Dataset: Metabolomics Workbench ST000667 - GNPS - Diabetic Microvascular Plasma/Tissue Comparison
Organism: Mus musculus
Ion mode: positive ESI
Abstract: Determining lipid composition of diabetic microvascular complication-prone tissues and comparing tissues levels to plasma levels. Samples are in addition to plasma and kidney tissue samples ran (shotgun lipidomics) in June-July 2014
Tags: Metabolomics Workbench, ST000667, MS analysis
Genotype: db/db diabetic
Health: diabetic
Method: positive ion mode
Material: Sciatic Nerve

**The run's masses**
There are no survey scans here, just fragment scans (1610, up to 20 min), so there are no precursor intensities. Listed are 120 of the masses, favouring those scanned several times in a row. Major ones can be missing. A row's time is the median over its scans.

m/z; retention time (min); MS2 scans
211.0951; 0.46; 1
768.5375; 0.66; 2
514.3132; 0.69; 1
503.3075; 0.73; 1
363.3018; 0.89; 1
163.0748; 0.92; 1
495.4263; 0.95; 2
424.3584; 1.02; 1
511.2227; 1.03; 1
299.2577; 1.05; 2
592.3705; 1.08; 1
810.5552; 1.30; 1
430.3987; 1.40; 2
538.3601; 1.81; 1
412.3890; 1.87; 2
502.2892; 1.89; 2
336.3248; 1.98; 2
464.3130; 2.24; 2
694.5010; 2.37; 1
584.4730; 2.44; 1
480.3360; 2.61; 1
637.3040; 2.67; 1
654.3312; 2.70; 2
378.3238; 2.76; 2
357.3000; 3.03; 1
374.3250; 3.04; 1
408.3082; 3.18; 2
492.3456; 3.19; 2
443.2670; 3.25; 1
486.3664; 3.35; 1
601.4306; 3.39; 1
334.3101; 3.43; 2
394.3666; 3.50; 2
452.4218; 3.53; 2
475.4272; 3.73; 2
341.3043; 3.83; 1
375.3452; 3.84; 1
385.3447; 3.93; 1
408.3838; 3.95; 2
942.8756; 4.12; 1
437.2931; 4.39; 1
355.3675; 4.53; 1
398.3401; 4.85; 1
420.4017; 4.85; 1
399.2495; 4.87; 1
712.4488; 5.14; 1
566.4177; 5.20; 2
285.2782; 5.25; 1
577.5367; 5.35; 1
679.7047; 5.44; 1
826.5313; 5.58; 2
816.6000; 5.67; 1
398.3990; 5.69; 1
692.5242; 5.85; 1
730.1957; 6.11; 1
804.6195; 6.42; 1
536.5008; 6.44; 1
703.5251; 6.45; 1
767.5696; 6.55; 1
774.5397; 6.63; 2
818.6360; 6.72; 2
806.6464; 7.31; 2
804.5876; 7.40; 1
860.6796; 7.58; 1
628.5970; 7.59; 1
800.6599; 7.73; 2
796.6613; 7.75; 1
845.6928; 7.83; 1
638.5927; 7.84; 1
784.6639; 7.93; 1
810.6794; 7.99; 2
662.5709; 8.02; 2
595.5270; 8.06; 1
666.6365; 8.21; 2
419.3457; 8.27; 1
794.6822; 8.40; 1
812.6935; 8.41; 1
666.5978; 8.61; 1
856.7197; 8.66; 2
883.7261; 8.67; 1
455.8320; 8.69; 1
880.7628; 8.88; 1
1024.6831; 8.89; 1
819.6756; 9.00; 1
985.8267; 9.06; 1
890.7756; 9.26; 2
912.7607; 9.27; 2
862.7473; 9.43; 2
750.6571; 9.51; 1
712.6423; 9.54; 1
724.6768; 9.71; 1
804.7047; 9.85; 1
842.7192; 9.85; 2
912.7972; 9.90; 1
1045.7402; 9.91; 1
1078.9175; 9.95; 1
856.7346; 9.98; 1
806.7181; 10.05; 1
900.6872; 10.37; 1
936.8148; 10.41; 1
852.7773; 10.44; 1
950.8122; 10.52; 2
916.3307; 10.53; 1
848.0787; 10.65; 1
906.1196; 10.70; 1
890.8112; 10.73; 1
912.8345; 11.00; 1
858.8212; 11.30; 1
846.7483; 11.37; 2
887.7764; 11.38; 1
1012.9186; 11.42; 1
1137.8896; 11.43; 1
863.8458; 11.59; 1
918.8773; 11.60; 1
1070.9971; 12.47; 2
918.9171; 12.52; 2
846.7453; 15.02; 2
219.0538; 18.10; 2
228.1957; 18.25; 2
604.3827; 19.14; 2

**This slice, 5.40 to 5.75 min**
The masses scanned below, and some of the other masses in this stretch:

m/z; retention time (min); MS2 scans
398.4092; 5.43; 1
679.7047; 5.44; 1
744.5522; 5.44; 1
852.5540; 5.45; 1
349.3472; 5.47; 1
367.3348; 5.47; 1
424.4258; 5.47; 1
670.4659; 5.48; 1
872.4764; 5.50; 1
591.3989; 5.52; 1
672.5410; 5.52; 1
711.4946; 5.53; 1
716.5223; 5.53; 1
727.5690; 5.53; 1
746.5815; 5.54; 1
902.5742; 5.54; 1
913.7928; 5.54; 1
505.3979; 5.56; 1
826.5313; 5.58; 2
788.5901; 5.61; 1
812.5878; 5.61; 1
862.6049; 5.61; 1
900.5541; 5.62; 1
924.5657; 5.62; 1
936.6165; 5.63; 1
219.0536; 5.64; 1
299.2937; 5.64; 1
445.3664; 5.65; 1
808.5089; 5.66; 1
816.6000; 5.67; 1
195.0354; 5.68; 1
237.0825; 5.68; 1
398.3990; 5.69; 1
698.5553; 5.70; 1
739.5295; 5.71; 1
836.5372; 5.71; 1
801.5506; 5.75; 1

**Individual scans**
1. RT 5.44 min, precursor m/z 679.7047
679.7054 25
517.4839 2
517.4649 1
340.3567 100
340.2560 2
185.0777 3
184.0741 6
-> Ion formula probably C44H91N2O2+. Confidence 0.58.
Peak formulas, by exact mass:
  340.3567: C22H46NO+
  679.7054: C44H91N2O2+ precursor

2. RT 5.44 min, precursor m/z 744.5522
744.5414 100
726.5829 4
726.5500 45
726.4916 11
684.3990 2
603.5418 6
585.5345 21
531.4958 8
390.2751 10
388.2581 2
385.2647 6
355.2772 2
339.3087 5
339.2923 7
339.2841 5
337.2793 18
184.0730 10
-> Losses from the precursor: H2O to 726.5500, C2H8NO4P to 603.5418. No confident formula. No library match.

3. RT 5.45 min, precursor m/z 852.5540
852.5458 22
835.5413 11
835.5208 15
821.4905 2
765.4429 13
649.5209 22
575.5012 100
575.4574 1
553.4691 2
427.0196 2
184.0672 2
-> PI 34:2, C43H79O13P, [M+NH4]+; phosphatidylinositol by its class-specific fragments.
Peak formulas, by exact mass:
  649.5209: C36H74O7P+
  835.5413: C43H80O13P+

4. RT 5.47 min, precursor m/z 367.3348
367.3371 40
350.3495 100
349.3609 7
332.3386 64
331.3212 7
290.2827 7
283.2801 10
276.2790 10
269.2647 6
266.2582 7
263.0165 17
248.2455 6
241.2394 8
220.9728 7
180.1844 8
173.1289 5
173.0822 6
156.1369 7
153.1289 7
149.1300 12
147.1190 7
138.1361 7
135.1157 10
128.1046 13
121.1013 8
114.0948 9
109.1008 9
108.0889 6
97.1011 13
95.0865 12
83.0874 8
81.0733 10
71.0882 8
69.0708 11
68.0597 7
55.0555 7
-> Fragments with one fitting formula: 153.1289 C10H17O+, 121.1013 C9H13+, 97.1011 C7H13+, 95.0865 C7H11+, 69.0708 C5H9+, 55.0555 C4H7+. No confident formula. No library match.

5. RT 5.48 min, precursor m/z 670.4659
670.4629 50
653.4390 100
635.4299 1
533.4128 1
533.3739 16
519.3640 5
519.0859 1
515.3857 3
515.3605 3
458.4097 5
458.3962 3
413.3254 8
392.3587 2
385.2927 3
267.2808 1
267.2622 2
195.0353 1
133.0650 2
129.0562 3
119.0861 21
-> C40H64NO7+; most likely C40H60O7 as [M+NH4]+. No structure assigned. Confidence 0.78.
Peak formulas, by exact mass:
  119.0861: C9H11+
  413.3254: C24H45O5+
  533.3739: C31H51NO6+•
  653.4390: C40H61O7+
  670.4629: C40H64NO7+ precursor

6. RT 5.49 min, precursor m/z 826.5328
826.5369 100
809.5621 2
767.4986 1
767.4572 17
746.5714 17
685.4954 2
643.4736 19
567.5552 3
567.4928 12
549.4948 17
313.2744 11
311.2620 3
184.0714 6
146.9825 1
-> Probably PC 38:7, C46H78NO8P, as [M+Na]+. Confidence 0.89.
Peak formulas, by exact mass:
  311.2620: C22H33N+•
  313.2744: C19H37O3+
  549.4948: C38H63NO+•
  567.5552: C40H71O+
  746.5714: C46H77NNaO5+
  826.5369: C46H78NNaO8P+ precursor

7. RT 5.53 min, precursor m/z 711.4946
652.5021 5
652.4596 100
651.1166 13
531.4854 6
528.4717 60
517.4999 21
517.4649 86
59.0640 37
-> Ion formula probably C42H67N2O7+. Another ion of the same compound would help confirm this. Confidence 0.60.
Peak formulas, by exact mass:
  517.4649: C34H61O3+
  528.4717: C39H60+•
  652.4596: C40H62NO6+

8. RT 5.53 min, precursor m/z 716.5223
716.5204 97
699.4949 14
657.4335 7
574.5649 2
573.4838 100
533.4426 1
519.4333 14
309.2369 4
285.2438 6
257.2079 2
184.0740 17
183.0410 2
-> Formula candidates: C39H75NO8P+, score 0.41. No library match.

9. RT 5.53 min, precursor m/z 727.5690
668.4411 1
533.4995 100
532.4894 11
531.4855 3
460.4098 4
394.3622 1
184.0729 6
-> C41H80N2O6P+; most likely C41H79N2O6P as [M+H]+. No structure assigned. This scan alone may not settle the call. Confidence 0.80.
Peak formulas, by exact mass:
  184.0729: C5H15NO4P+

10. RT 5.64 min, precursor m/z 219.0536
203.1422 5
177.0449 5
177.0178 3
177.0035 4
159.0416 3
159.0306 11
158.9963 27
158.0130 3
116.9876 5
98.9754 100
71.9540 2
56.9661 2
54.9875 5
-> Likely metal adduct ion. Confidence 0.60.

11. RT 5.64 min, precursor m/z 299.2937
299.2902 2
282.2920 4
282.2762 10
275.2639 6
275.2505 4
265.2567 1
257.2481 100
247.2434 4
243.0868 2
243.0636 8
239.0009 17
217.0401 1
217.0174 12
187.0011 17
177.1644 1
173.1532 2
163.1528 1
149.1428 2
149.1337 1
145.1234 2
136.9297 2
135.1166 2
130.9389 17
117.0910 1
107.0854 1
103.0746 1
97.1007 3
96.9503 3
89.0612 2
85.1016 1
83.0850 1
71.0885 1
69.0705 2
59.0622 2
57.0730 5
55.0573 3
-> [M+H]+ of C19H38O2; a weak lead is Isopropyl palmitate, CCCCCCCCCCCCCCCC(=O)OC(C)C or something close to it. Confidence 0.62. Class: Fatty Acyls.
Peak formulas, by exact mass:
  257.2481: C16H33O2+

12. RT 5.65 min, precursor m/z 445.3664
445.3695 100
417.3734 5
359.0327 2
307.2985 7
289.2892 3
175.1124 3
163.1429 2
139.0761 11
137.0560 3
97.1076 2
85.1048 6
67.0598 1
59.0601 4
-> Ion formula probably C29H49O3+. This scan alone may not settle the call. Confidence 0.83.
Ranked candidates for C29H48O3 [M+H]+:
  Cc1c(C)c2c(c(C)c1O)CC(=O)C(C)(CCCC(C)CCCC(C)CCCC(C)C)O2 18%
  CC(=CCC1=C(C)C(=O)C2(C)OC2(C)C1=O)CCCC(C)CCCC(C)CCCC(C)C 9%
  Cc1cc2c(c(C)c1OC=O)CCC(C)(CCCC(C)CCCC(C)CCCC(C)C)O2 6%
  Cc1c(C)c2c(c(C=O)c1O)CCC(C)(CCCC(C)CCCC(C)CCCC(C)C)O2 4%
  not listed 63%
Peak formulas, by exact mass:
  139.0761: C8H11O2+
  175.1124: C12H15O+
  289.2892: C21H37+
  307.2985: C21H39O+
  417.3734: C28H49O2+
  445.3695: C29H49O3+ precursor

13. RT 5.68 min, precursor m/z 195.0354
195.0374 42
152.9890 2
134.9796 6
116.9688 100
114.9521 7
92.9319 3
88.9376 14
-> Likely inorganic or metal-containing ion. Confidence 0.80.

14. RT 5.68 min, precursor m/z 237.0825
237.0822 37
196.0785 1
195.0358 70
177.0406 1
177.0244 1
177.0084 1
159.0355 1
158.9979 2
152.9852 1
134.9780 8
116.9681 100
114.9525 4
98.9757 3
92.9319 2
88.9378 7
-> Likely inorganic or metal-containing ion. Confidence 0.93.

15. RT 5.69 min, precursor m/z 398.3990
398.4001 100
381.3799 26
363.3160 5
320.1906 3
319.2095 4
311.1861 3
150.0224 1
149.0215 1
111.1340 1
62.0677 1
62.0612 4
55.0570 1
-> Ion formula probably C25H52NO2+. This scan alone may not settle the call.

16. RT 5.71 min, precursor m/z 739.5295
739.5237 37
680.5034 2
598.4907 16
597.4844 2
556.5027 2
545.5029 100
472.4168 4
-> Ion formula probably C40H76NaO10+. Another ion of the same compound would help confirm this. Confidence 0.74.

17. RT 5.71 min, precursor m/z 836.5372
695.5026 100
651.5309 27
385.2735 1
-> The ion is C44H80NNaO10P+. Another ion of the same compound would help confirm this. Confidence 0.91.

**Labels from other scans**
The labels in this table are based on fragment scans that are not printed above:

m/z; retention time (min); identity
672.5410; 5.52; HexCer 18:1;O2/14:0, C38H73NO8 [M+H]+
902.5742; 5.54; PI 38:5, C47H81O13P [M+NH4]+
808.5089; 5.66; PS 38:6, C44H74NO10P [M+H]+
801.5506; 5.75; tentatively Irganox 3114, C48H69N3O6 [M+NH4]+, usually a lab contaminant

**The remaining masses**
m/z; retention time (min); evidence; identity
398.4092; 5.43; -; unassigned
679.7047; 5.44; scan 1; tentatively C44H91N2O2+
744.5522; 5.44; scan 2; unassigned
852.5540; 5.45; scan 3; PI 34:2, C43H79O13P [M+NH4]+
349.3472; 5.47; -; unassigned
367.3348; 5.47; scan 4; unassigned
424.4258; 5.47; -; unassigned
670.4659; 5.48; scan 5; probably C40H60O7 [M+NH4]+
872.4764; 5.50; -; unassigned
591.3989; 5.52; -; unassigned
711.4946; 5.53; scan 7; tentatively C42H67N2O7+
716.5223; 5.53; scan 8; unassigned
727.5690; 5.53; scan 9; probably C41H79N2O6P [M+H]+
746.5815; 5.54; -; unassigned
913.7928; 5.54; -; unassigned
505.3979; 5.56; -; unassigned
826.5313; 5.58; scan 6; likely PC 38:7, C46H78NO8P [M+Na]+
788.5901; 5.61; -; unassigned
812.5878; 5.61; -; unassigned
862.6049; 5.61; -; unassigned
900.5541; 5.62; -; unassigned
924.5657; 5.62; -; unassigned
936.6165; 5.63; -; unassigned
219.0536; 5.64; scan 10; probably a metal adduct ion
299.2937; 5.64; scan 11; tentatively Isopropyl palmitate or an isomer, C19H38O2 [M+H]+, usually a lab contaminant
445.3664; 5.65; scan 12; tentatively C29H49O3+
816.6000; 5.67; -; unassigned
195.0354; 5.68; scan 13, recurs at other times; probably an inorganic or metal-containing ion (perhaps background, or a peak's tail)
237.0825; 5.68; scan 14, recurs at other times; probably an inorganic or metal-containing ion (perhaps background, or a peak's tail)
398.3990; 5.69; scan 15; tentatively C25H52NO2+
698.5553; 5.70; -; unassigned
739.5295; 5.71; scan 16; tentatively C40H76NaO10+
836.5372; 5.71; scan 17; probably C44H80NNaO10P+